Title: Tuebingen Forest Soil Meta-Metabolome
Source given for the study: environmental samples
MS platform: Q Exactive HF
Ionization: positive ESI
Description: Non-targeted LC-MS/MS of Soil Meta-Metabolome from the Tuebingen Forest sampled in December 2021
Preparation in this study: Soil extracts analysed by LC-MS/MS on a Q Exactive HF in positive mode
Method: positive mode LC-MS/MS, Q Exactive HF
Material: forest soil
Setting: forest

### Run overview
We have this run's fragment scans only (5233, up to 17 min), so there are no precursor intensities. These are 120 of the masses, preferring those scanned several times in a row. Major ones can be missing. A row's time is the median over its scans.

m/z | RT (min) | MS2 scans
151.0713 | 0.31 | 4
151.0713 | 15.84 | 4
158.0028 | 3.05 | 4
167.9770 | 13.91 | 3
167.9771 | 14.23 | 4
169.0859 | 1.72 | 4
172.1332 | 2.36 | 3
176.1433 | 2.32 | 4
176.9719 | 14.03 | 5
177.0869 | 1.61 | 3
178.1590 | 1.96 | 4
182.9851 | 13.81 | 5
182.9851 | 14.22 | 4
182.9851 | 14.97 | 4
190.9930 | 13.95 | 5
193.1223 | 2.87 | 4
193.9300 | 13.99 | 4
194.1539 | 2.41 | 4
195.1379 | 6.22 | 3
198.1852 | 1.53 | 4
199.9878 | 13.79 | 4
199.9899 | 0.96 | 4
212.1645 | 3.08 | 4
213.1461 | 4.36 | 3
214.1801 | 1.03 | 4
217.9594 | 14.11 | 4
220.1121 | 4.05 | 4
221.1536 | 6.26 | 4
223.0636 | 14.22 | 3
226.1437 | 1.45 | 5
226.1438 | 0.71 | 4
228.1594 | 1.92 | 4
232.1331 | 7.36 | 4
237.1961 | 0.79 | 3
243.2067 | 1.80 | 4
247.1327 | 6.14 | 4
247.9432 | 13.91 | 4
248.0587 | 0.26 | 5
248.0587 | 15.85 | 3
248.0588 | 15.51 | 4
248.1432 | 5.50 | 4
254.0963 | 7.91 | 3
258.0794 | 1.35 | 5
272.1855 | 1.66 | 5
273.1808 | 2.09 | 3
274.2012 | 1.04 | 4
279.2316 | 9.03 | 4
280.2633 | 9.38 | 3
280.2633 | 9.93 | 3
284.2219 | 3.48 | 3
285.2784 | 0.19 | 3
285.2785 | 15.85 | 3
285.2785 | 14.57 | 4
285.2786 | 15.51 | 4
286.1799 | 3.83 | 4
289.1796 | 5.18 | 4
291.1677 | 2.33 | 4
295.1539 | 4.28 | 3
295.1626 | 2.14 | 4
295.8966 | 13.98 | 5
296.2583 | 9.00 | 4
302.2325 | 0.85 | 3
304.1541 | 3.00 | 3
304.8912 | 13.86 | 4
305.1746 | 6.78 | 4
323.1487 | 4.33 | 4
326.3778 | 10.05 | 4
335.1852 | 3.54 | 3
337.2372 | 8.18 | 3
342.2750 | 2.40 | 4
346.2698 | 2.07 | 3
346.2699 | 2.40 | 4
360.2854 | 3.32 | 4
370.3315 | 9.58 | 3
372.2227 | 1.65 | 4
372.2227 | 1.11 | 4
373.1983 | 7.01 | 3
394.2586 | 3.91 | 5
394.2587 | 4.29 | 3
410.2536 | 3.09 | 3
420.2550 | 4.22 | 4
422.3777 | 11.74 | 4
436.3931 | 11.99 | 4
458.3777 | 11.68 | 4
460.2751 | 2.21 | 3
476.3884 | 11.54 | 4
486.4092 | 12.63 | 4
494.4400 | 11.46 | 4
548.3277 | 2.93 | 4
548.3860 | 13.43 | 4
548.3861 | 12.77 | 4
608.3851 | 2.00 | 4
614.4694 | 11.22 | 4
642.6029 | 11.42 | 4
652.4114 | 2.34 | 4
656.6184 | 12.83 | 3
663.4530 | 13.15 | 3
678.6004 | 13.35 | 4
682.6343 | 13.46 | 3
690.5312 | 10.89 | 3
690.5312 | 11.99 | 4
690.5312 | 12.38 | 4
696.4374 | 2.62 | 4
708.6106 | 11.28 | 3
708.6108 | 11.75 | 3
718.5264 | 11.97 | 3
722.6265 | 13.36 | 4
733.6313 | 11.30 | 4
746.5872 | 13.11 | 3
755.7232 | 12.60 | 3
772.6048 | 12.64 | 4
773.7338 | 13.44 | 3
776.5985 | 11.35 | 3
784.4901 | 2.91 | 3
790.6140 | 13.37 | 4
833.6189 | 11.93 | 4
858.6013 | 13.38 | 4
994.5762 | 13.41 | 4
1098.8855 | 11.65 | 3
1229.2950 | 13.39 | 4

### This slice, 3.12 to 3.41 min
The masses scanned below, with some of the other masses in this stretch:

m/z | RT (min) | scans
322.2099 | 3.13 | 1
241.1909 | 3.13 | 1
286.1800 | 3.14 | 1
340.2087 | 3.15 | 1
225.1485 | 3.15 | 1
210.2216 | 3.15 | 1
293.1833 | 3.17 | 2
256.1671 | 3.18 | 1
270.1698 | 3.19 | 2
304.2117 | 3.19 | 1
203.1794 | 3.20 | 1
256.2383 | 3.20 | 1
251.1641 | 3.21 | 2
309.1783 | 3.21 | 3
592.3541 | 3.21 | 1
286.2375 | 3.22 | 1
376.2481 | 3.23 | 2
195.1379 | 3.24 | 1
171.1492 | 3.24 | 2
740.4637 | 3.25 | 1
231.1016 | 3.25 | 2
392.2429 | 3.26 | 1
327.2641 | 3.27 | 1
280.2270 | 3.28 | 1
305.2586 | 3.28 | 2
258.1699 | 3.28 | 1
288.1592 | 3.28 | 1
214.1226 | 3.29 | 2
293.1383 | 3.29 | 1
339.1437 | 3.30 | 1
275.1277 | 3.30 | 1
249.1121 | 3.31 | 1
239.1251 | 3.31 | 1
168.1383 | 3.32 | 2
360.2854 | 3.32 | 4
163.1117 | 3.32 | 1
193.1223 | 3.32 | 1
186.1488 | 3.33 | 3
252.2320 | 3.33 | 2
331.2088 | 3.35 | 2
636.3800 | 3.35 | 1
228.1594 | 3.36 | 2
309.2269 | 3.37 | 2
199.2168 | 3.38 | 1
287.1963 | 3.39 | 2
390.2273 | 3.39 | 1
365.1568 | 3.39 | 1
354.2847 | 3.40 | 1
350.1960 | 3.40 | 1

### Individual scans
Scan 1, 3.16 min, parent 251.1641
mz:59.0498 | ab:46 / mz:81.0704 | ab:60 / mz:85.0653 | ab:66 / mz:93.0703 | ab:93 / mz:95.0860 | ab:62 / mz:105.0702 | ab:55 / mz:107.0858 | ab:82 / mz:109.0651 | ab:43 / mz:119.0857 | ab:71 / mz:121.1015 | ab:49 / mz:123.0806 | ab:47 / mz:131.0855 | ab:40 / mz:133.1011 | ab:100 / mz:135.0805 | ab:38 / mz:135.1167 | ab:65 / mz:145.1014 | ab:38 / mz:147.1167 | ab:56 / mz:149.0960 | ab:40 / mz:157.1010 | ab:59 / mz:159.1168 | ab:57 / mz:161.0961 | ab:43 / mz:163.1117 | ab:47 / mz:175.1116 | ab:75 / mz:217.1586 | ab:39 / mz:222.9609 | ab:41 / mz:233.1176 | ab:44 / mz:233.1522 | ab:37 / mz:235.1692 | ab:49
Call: C15H23O3+; most likely C15H22O3 as [M+H]+. No structure assigned. (p = 0.88).
Possible structures for C15H22O3 [M+H]+ (probability):
  2-cis,4-trans-xanthoxin, CC(C=CC12OC1(C)CC(O)CC2(C)C)=CC=O (0.19)
  something else (0.81)
Fragment ions:
  59.0498: C3H7O+
  81.0704: C6H9+
  85.0653: C5H9O+
  93.0703: C7H9+
  95.0860: C7H11+
  105.0702: C8H9+
  107.0858: C8H11+
  109.0651: C7H9O+
  119.0857: C9H11+
  123.0806: C8H11O+
  135.0805: C9H11O+
  135.1167: C10H15+
  149.0960: C10H13O+
  157.1010: C12H13+
  161.0961: C11H13O+
  163.1117: C11H15O+
  175.1116: C12H15O+

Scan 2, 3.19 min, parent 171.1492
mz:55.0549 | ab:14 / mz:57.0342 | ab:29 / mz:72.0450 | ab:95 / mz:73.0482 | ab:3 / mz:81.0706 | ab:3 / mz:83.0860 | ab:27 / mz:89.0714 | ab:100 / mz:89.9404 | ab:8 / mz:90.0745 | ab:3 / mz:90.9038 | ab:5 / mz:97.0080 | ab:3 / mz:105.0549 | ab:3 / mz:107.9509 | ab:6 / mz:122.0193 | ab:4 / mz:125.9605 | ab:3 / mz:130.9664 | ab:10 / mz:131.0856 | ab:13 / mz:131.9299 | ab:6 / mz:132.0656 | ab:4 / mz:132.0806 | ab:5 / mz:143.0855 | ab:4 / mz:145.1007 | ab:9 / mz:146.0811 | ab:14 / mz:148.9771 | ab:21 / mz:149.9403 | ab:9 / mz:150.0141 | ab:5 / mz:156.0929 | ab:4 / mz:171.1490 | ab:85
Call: C9H19N2O+; most likely C9H18N2O as [M+H]+. No structure assigned. (p = 0.71).
Fragment ions:
  55.0549: C4H7+
  57.0342: C3H5O+
  72.0450: C3H6NO+
  83.0860: C6H11+
  89.0714: C3H9N2O+
  171.1490: precursor

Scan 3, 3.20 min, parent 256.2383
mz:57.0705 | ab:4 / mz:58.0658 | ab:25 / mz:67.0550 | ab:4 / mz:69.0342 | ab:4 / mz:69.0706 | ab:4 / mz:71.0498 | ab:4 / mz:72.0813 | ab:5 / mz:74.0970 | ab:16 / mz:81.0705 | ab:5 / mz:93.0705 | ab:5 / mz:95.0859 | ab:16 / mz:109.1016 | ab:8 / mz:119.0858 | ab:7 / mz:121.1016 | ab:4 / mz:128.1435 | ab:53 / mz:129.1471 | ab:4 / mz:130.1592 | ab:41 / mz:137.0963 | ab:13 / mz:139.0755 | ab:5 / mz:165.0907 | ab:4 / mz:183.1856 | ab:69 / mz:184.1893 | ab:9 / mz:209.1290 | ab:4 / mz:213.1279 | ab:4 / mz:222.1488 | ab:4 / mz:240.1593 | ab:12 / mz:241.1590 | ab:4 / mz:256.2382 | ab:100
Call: Candidate ion formulas, none certain: C14H30N3O+, score 0.54. If right, neutral C14H29N3O, [M+H]+. If C14H30N3O+: fragment formulas: 183.1856 C11H23N2+, 137.0963 C9H13O+, 130.1592 C8H20N+, 128.1435 C8H18N+, 119.0858 C9H11+, 109.1016 C8H13+, 95.0859 C7H11+, 93.0705 C7H9+, 81.0705 C6H9+, 74.0970 C4H12N+, 72.0813 C4H10N+, 71.0498 C4H7O+, 69.0706 C5H9+, 69.0342 C4H5O+, 67.0550 C5H7+, 58.0658 C3H8N+, 57.0705 C4H9+. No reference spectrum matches.

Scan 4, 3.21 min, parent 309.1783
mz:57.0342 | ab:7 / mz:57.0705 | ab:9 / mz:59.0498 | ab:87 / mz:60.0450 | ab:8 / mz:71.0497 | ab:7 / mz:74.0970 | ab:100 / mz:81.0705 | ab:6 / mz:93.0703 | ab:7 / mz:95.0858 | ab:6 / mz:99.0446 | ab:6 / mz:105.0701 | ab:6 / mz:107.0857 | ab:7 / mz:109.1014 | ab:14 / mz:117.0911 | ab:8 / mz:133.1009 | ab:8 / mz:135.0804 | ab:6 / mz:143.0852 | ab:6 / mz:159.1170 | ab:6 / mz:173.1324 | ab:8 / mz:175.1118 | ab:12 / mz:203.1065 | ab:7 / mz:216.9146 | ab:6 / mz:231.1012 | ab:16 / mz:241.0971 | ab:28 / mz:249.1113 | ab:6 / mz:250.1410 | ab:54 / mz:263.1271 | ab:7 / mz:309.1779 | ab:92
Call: Tentative composition C14H26N2NaO4+. This ion alone may not settle the call. (p = 0.54).
Fragment ions:
  57.0342: C3H5O+
  57.0705: C4H9+
  59.0498: C3H7O+
  60.0450: C2H6NO+
  71.0497: C4H7O+
  74.0970: C4H12N+
  81.0705: C6H9+
  93.0703: C7H9+
  95.0858: C7H11+
  99.0446: C5H7O2+
  105.0701: C8H9+
  107.0857: C8H11+
  109.1014: C8H13+
  117.0911: C6H13O2+
  135.0804: C9H11O+
  143.0852: C11H11+
  173.1324: C13H17+
  175.1118: C12H15O+
  203.1065: C13H15O2+
  250.1410: C12H21NNaO3+
  309.1779: precursor

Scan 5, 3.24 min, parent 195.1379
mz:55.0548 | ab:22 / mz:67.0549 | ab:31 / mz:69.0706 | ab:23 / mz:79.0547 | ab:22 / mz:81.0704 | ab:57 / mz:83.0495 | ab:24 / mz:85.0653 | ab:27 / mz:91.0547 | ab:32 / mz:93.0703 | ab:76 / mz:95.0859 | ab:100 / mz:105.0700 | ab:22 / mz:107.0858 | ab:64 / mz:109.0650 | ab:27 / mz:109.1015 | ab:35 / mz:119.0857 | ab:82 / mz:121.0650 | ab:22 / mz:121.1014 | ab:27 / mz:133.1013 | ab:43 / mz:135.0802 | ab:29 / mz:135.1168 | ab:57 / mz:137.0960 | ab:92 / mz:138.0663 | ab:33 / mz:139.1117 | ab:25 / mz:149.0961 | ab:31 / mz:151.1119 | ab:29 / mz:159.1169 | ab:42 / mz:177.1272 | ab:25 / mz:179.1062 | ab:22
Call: Composition C12H19O2+; not identified further. (p = 1.00).
Fragment ions:
  55.0548: C4H7+
  67.0549: C5H7+
  69.0706: C5H9+
  79.0547: C6H7+
  81.0704: C6H9+
  83.0495: C5H7O+
  85.0653: C5H9O+
  91.0547: C7H7+
  93.0703: C7H9+
  95.0859: C7H11+
  105.0700: C8H9+
  107.0858: C8H11+
  109.0650: C7H9O+
  109.1015: C8H13+
  119.0857: C9H11+
  121.0650: C8H9O+
  135.0802: C9H11O+
  135.1168: C10H15+
  137.0960: C9H13O+
  139.1117: C9H15O+
  149.0961: C10H13O+
  151.1119: C10H15O+
  177.1272: C12H17O+
  179.1062: C11H15O2+

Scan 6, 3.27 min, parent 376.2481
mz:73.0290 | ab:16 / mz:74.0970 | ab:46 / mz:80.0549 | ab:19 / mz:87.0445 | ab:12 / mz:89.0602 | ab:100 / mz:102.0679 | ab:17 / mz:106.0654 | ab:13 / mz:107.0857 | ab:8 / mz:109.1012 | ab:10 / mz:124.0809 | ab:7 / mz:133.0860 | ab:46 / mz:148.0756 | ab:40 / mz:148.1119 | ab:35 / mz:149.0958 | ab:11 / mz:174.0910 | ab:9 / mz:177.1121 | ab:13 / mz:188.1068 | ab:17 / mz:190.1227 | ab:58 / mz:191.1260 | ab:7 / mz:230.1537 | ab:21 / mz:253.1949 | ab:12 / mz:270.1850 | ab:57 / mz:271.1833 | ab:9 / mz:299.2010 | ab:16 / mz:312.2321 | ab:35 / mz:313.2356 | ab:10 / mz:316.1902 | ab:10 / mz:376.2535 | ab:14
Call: Composition C22H34NO4+; not identified further. (p = 1.00).
Fragment ions:
  73.0290: C3H5O2+
  74.0970: C4H12N+
  87.0445: C4H7O2+
  106.0654: C7H8N+
  107.0857: C8H11+
  109.1012: C8H13+
  148.0756: C9H10NO+
  148.1119: C10H14N+
  149.0958: C10H13O+
  174.0910: C11H12NO+
  188.1068: C12H14NO+
  190.1227: C12H16NO+
  230.1537: C15H20NO+
  253.1949: C19H25+
  270.1850: C18H24NO+
  299.2010: C20H27O2+
  312.2321: C21H30NO+
  316.1902: C19H26NO3+

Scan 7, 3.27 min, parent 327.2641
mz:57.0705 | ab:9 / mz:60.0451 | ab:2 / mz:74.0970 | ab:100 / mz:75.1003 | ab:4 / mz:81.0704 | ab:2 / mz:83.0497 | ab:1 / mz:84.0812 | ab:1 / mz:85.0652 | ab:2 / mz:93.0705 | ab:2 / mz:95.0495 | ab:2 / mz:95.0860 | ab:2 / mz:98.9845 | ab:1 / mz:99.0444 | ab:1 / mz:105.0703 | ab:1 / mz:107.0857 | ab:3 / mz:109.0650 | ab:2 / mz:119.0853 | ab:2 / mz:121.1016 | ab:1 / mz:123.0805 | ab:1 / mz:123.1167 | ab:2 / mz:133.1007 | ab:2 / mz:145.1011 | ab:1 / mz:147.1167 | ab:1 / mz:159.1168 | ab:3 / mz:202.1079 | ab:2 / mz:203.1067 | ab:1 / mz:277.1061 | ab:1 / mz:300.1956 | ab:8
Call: Tentative composition C18H35N2O3+. This ion alone may not settle the call. (p = 0.88).
Fragment ions:
  57.0705: C4H9+
  74.0970: C4H12N+

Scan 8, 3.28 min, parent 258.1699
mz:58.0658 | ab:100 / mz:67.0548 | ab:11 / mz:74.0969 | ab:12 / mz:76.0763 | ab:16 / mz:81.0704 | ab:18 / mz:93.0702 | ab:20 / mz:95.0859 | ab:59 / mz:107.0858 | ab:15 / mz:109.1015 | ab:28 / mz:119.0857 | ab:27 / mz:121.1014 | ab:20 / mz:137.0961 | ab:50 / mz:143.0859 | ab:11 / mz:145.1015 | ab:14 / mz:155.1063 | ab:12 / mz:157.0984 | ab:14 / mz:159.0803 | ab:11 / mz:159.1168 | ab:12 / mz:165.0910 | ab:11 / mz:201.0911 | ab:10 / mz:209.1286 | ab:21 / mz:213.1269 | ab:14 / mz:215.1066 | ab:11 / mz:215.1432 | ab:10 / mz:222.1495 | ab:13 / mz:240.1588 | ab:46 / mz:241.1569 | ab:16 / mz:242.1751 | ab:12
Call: Tentative composition C13H24NO4+. (p = 0.88).
Fragment ions:
  58.0658: C3H8N+
  67.0548: C5H7+
  74.0969: C4H12N+
  76.0763: C3H10NO+
  81.0704: C6H9+
  93.0702: C7H9+
  95.0859: C7H11+
  107.0858: C8H11+
  109.1015: C8H13+
  119.0857: C9H11+
  137.0961: C9H13O+
  143.0859: C11H11+
  155.1063: C9H15O2+
  159.0803: C11H11O+
  165.0910: C10H13O2+
  222.1495: C13H20NO2+
  240.1588: C13H22NO3+

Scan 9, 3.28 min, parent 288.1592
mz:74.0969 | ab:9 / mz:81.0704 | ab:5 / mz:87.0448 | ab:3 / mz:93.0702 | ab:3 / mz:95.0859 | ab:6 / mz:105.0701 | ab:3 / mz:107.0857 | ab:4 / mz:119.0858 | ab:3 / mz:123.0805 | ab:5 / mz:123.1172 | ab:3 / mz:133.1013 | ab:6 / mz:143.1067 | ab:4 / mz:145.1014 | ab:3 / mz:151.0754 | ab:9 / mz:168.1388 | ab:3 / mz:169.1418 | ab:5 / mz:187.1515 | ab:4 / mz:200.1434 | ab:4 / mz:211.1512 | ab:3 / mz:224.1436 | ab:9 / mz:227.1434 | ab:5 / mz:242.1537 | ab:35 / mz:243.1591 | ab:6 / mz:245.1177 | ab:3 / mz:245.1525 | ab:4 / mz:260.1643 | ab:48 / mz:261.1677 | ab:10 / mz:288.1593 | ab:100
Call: C17H22NO3+; most likely C17H21NO3 as [M+H]+. No structure assigned. (p = 0.72).
Fragment ions:
  74.0969: C4H12N+
  81.0704: C6H9+
  87.0448: C4H7O2+
  93.0702: C7H9+
  95.0859: C7H11+
  105.0701: C8H9+
  107.0857: C8H11+
  119.0858: C9H11+
  123.0805: C8H11O+
  123.1172: C9H15+
  143.1067: C8H15O2+
  151.0754: C9H11O2+
  168.1388: C10H18NO+
  200.1434: C14H18N+
  224.1436: C16H18N+
  227.1434: C16H19O+
  242.1537: C16H20NO+
  245.1177: C15H17O3+
  260.1643: C16H22NO2+
  288.1593: precursor

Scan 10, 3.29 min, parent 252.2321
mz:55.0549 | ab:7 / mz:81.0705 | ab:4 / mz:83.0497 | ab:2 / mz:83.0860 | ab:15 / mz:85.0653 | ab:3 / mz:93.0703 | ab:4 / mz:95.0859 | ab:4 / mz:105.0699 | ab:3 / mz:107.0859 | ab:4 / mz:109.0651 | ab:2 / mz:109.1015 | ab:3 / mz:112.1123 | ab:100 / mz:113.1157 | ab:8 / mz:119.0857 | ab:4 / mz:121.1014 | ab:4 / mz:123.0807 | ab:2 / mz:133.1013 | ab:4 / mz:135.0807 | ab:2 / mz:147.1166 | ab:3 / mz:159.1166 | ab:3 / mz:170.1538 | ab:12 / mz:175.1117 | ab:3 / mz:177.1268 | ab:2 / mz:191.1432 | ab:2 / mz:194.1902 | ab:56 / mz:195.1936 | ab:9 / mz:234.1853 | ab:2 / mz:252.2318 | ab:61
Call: C16H30NO+; most likely C16H29NO as [M+H]+. No structure assigned. (p = 0.99).
Possible structures for C16H29NO [M+H]+ (probability):
  4-(dicyclohexylamino)butan-2-one, CC(=O)CCN(C1CCCCC1)C1CCCCC1 (0.36)
  something else (0.64)
Fragment ions:
  55.0549: C4H7+
  81.0705: C6H9+
  83.0860: C6H11+
  93.0703: C7H9+
  107.0859: C8H11+
  112.1123: C7H14N+
  170.1538: C10H20NO+
  194.1902: C13H24N+
  252.2318: precursor

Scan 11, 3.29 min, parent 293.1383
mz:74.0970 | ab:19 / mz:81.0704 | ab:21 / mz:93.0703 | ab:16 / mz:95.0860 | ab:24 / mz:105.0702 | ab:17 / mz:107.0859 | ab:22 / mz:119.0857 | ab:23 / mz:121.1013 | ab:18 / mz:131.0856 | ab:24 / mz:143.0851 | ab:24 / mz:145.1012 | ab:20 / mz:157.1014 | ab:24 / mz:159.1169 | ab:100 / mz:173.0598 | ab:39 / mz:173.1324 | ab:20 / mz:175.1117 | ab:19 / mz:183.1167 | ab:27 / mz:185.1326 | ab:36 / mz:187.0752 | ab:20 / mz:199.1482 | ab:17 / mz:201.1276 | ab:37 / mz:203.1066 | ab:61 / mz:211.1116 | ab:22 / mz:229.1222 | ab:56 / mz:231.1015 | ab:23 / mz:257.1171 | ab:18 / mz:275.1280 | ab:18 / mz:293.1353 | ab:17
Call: C16H21O5+; most likely C16H20O5 as [M+H]+. No structure assigned. (p = 0.92).
Fragment ions:
  81.0704: C6H9+
  93.0703: C7H9+
  95.0860: C7H11+
  105.0702: C8H9+
  107.0859: C8H11+
  119.0857: C9H11+
  143.0851: C11H11+
  157.1014: C12H13+
  173.0598: C11H9O2+
  173.1324: C13H17+
  175.1117: C12H15O+
  183.1167: C14H15+
  185.1326: C14H17+
  187.0752: C12H11O2+
  201.1276: C14H17O+
  203.1066: C13H15O2+
  211.1116: C15H15O+
  229.1222: C15H17O2+
  231.1015: C14H15O3+
  257.1171: C16H17O3+
  275.1280: C16H19O4+
  293.1353: precursor

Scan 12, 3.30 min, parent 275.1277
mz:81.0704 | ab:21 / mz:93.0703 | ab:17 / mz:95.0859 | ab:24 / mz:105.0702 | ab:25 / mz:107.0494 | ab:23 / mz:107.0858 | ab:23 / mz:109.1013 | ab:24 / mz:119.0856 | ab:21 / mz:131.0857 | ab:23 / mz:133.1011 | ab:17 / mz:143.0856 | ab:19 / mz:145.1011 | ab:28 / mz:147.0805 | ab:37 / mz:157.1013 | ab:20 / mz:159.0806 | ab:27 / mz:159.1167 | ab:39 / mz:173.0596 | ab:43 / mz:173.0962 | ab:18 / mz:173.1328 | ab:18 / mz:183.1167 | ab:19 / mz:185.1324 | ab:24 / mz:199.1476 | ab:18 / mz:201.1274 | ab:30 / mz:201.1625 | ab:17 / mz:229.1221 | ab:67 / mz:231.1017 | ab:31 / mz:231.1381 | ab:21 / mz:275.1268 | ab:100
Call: Appears at about the same time as scan 11, and together they fit one molecule, C16H20O5, as [M+H]+ there and [M+H-H2O]+ here. That would make the ion C16H19O4+.
Fragment ions:
  81.0704: C6H9+
  93.0703: C7H9+
  95.0859: C7H11+
  105.0702: C8H9+
  107.0494: C7H7O+
  107.0858: C8H11+
  109.1013: C8H13+
  119.0856: C9H11+
  143.0856: C11H11+
  147.0805: C10H11O+
  157.1013: C12H13+
  159.0806: C11H11O+
  173.0596: C11H9O2+
  173.0962: C12H13O+
  173.1328: C13H17+
  183.1167: C14H15+
  185.1324: C14H17+
  201.1274: C14H17O+
  229.1221: C15H17O2+
  231.1017: C14H15O3+
  231.1381: C15H19O2+
  275.1268: precursor

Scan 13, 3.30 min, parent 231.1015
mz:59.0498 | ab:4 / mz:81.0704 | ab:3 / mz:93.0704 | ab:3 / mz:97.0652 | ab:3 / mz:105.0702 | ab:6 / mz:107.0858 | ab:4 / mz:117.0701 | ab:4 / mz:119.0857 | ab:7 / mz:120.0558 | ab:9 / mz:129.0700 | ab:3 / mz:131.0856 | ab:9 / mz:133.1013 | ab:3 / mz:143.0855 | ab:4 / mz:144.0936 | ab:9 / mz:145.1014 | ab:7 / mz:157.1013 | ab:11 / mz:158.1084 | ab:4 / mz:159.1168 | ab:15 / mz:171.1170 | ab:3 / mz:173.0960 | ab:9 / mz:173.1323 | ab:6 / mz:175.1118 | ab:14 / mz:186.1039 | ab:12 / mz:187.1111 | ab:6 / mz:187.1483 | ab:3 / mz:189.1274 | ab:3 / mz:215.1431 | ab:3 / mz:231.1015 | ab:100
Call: Composition C14H15O3+; not identified further. (p = 0.98).
Fragment ions:
  59.0498: C3H7O+
  81.0704: C6H9+
  93.0704: C7H9+
  97.0652: C6H9O+
  105.0702: C8H9+
  107.0858: C8H11+
  117.0701: C9H9+
  119.0857: C9H11+
  129.0700: C10H9+
  143.0855: C11H11+
  144.0936: C11H12+•
  157.1013: C12H13+
  158.1084: C12H14+•
  173.0960: C12H13O+
  175.1118: C12H15O+
  186.1039: C13H14O+•
  187.1111: C13H15O+
  231.1015: precursor

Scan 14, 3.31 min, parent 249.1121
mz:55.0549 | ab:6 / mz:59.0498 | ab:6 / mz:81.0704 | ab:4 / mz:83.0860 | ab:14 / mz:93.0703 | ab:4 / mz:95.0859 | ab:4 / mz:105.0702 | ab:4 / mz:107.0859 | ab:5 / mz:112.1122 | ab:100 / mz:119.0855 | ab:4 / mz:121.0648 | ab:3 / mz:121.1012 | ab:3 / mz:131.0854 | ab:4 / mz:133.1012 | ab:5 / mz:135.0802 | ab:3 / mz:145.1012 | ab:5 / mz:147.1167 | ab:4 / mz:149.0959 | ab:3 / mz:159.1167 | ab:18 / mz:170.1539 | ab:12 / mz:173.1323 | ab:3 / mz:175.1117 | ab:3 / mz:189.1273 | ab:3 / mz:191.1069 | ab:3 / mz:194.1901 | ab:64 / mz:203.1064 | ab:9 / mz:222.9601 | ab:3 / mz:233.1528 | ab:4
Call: Tentative composition C14H17O4+. Much of the strong signal is not assigned to this ion.

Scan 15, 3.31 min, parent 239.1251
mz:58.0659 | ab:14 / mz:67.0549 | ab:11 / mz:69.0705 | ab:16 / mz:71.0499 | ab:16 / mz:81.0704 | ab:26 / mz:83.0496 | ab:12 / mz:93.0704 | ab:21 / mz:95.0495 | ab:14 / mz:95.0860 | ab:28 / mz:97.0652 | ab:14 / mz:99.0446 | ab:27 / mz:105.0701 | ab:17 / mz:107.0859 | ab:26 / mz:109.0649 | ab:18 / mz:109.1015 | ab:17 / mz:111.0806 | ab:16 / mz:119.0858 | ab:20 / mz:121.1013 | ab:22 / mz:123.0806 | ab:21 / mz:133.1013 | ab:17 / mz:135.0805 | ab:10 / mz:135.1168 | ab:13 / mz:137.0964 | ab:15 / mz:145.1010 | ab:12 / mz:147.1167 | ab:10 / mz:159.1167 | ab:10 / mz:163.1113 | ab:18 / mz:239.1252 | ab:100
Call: Tentative composition C11H20NaO4+. The call may need more than this one scan. (p = 0.74).
Fragment ions:
  67.0549: C5H7+
  69.0705: C5H9+
  71.0499: C4H7O+
  81.0704: C6H9+
  83.0496: C5H7O+
  93.0704: C7H9+
  95.0495: C6H7O+
  95.0860: C7H11+
  97.0652: C6H9O+
  99.0446: C5H7O2+
  105.0701: C8H9+
  107.0859: C8H11+
  109.0649: C7H9O+
  109.1015: C8H13+
  111.0806: C7H11O+
  119.0858: C9H11+
  123.0806: C8H11O+
  135.0805: C9H11O+
  135.1168: C10H15+
  137.0964: C9H13O+
  163.1113: C11H15O+
  239.1252: precursor

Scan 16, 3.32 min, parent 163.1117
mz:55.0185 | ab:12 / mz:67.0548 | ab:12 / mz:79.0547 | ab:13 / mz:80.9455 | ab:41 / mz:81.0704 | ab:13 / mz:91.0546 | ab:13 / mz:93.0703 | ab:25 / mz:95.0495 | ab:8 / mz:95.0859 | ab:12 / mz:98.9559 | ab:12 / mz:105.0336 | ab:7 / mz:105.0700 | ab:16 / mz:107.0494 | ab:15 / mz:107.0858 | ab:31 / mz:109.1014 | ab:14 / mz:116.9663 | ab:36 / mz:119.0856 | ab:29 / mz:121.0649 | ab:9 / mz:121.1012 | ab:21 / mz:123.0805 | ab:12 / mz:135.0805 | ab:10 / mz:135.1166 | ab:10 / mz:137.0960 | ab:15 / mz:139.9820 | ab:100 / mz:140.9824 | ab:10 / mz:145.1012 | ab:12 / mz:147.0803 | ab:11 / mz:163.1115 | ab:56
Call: Tentative composition C11H15O+. (p = 0.84).
Fragment ions:
  55.0185: C3H3O+
  67.0548: C5H7+
  79.0547: C6H7+
  81.0704: C6H9+
  91.0546: C7H7+
  93.0703: C7H9+
  95.0495: C6H7O+
  95.0859: C7H11+
  105.0336: C7H5O+
  105.0700: C8H9+
  107.0494: C7H7O+
  107.0858: C8H11+
  109.1014: C8H13+
  119.0856: C9H11+
  121.0649: C8H9O+
  123.0805: C8H11O+
  135.0805: C9H11O+
  135.1166: C10H15+
  137.0960: C9H13O+
  147.0803: C10H11O+
  163.1115: precursor

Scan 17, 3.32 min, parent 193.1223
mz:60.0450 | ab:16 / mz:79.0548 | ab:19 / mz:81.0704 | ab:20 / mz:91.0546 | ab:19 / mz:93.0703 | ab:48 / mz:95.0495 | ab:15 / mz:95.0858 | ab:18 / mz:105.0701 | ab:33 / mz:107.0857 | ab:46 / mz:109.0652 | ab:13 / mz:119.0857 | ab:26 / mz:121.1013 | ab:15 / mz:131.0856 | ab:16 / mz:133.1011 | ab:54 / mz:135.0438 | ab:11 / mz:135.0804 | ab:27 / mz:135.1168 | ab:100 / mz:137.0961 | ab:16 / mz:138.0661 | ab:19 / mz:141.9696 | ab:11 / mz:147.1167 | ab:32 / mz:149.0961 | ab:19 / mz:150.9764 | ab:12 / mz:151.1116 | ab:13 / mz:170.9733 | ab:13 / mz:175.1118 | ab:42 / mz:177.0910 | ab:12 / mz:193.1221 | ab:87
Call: Composition C12H17O2+; not identified further. (p = 1.00).
Fragment ions:
  79.0548: C6H7+
  81.0704: C6H9+
  91.0546: C7H7+
  93.0703: C7H9+
  95.0495: C6H7O+
  95.0858: C7H11+
  105.0701: C8H9+
  107.0857: C8H11+
  109.0652: C7H9O+
  119.0857: C9H11+
  135.0438: C8H7O2+
  135.0804: C9H11O+
  135.1168: C10H15+
  137.0961: C9H13O+
  149.0961: C10H13O+
  151.1116: C10H15O+
  175.1118: C12H15O+
  177.0910: C11H13O2+
  193.1221: precursor

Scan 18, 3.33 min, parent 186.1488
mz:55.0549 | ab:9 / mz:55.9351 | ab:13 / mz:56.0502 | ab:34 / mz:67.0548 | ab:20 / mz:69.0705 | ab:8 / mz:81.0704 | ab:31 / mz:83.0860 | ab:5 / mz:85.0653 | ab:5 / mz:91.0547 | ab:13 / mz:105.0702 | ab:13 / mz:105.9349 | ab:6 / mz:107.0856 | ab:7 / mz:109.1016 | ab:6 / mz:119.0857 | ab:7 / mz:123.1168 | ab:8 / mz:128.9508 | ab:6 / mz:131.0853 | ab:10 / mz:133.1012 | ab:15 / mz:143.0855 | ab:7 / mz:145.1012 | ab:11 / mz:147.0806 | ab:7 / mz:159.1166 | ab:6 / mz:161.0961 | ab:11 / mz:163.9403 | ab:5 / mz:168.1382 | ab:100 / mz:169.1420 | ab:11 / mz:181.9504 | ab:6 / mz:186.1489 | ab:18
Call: C10H20NO2+; most likely C10H19NO2 as [M+H]+. No structure assigned. (p = 0.79).
Possible structures for C10H19NO2 [M+H]+ (probability):
  Atagabalin, CC1CC(CN)(CC(=O)O)CC1C (0.08)
  10-iminodecanoic acid, N=CCCCCCCCCC(=O)O (0.08)
  something else (0.84)
Fragment ions:
  55.0549: C4H7+
  56.0502: C3H6N+
  67.0548: C5H7+
  69.0705: C5H9+
  81.0704: C6H9+
  83.0860: C6H11+
  85.0653: C5H9O+
  91.0547: C7H7+
  105.0702: C8H9+
  107.0856: C8H11+
  109.1016: C8H13+
  119.0857: C9H11+
  123.1168: C9H15+
  168.1382: C10H18NO+
  186.1489: precursor

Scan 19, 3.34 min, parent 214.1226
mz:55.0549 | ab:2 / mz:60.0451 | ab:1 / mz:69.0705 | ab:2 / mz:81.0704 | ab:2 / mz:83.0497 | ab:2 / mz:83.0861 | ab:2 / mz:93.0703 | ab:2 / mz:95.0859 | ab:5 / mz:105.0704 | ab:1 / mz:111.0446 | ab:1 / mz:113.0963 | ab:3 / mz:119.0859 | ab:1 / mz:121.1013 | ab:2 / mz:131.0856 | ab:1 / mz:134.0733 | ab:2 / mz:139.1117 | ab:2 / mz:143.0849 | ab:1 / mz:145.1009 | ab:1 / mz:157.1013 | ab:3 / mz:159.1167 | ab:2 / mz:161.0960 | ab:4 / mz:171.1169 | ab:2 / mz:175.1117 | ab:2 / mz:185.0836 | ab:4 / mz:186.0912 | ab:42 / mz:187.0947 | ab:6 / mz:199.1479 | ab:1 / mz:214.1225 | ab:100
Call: Composition C14H16NO+; not identified further. (p = 1.00).
Fragment ions:
  55.0549: C4H7+
  69.0705: C5H9+
  81.0704: C6H9+
  83.0497: C5H7O+
  83.0861: C6H11+
  93.0703: C7H9+
  95.0859: C7H11+
  157.1013: C12H13+
  161.0960: C11H13O+
  171.1169: C13H15+
  175.1117: C12H15O+
  185.0836: C12H11NO+•
  186.0912: C12H12NO+
  214.1225: precursor

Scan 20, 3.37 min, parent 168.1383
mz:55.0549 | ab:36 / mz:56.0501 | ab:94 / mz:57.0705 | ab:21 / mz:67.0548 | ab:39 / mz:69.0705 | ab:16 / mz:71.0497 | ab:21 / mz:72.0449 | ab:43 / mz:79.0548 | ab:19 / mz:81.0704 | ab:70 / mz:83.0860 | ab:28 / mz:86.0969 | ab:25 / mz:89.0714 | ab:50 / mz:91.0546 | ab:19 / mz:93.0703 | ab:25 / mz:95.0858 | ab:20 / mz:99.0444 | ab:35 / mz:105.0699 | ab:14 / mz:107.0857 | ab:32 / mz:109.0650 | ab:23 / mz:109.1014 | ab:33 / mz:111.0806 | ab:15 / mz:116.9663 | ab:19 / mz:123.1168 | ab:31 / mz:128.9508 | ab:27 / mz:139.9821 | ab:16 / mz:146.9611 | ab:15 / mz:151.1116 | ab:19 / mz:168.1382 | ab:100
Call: Appears at about the same time as scan 18, and together they fit one molecule, C10H19NO2, as [M+H]+ there and [M+H-H2O]+ here. That would make the ion C10H18NO+.
Fragment ions:
  55.0549: C4H7+
  56.0501: C3H6N+
  57.0705: C4H9+
  67.0548: C5H7+
  69.0705: C5H9+
  71.0497: C4H7O+
  72.0449: C3H6NO+
  79.0548: C6H7+
  81.0704: C6H9+
  83.0860: C6H11+
  86.0969: C5H12N+
  91.0546: C7H7+
  93.0703: C7H9+
  95.0858: C7H11+
  105.0699: C8H9+
  107.0857: C8H11+
  109.0650: C7H9O+
  109.1014: C8H13+
  111.0806: C7H11O+
  123.1168: C9H15+
  151.1116: C10H15O+
  168.1382: precursor

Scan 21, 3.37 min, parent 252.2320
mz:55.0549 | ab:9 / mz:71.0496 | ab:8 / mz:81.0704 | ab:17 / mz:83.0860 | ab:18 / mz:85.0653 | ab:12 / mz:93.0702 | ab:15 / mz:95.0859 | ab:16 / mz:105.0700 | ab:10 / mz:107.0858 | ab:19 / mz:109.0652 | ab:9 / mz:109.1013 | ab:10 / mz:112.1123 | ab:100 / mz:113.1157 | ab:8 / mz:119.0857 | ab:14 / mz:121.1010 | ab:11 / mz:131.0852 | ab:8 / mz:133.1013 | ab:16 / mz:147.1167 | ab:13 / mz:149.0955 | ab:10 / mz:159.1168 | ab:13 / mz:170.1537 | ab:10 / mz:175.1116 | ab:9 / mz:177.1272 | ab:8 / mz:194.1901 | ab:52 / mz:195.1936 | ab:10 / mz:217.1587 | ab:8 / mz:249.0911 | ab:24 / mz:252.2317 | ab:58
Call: C16H30NO+; most likely C16H29NO as [M+H]+. No structure assigned. (p = 0.98).
Possible structures for C16H29NO [M+H]+ (probability):
  4-(dicyclohexylamino)butan-2-one, CC(=O)CCN(C1CCCCC1)C1CCCCC1 (0.36)
  something else (0.64)
Fragment ions:
  55.0549: C4H7+
  71.0496: C4H7O+
  81.0704: C6H9+
  83.0860: C6H11+
  85.0653: C5H9O+
  93.0702: C7H9+
  95.0859: C7H11+
  105.0700: C8H9+
  107.0858: C8H11+
  109.0652: C7H9O+
  109.1013: C8H13+
  112.1123: C7H14N+
  119.0857: C9H11+
  170.1537: C10H20NO+
  194.1901: C13H24N+
  252.2317: precursor

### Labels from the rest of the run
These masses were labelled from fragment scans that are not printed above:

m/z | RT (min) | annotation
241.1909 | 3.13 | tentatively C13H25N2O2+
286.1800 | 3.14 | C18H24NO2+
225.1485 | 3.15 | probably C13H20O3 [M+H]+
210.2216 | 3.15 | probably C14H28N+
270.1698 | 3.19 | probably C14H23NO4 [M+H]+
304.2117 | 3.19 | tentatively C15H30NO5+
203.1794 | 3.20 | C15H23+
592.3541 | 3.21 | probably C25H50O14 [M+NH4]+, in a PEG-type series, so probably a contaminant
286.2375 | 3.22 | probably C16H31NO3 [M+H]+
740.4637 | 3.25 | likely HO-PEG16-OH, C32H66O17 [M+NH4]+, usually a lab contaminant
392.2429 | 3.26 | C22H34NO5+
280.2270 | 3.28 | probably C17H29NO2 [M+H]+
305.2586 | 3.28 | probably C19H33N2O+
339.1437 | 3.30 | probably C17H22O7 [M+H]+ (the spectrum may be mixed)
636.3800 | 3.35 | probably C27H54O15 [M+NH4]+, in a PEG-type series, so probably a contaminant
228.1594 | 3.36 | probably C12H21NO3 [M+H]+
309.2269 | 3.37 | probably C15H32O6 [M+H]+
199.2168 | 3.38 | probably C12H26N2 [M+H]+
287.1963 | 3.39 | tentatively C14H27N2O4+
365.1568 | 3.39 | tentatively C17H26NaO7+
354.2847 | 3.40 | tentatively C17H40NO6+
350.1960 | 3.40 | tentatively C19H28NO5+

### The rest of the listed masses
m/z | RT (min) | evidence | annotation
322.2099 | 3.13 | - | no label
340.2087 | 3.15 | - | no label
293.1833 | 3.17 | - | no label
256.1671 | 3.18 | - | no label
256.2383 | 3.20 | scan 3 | no label
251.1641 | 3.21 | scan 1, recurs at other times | probably C15H22O3 [M+H]+ (perhaps background, or a peak's tail)
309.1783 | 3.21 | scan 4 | tentatively C14H26N2NaO4+
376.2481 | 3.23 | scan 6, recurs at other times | C22H34NO4+ (perhaps background, or a peak's tail)
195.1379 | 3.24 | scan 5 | C12H19O2+
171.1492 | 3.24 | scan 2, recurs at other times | probably C9H18N2O [M+H]+ (perhaps background, or a peak's tail)
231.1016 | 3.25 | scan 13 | C14H15O3+
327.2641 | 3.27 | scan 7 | tentatively C18H35N2O3+
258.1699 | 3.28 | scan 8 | tentatively C13H24NO4+
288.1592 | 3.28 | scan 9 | probably C17H21NO3 [M+H]+
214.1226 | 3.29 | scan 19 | C14H16NO+
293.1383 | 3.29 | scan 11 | probably C16H20O5 [M+H]+
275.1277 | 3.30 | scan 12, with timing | probably [M+H-H2O]+ of the molecule that gives 293.1383 (C16H20O5)
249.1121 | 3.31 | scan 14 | tentatively C14H17O4+ (the spectrum may be mixed)
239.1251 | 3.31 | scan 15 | tentatively C11H20NaO4+
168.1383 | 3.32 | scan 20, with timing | probably [M+H-H2O]+ of the molecule that gives 186.1488 (C10H19NO2)
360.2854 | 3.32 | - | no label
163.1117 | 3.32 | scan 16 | tentatively C11H15O+
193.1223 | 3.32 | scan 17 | C12H17O2+
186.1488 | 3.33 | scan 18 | probably C10H19NO2 [M+H]+
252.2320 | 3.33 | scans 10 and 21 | probably C16H29NO [M+H]+
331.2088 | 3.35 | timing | probably [M+Na]+ of the molecule that gives 309.2269 (C15H32O6)
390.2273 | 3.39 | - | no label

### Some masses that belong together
- At 3.29 min, 2 masses probably come from one molecule, C16H20O5: 293.1383 [M+H]+ and 275.1277 [M+H-H2O]+.
- At 3.33 min, 2 masses probably come from one molecule, C10H19NO2: 186.1488 [M+H]+ and 168.1383 [M+H-H2O]+.
- At 3.37 min, 2 masses probably come from one molecule, C15H32O6: 309.2269 [M+H]+ and 331.2088 [M+Na]+.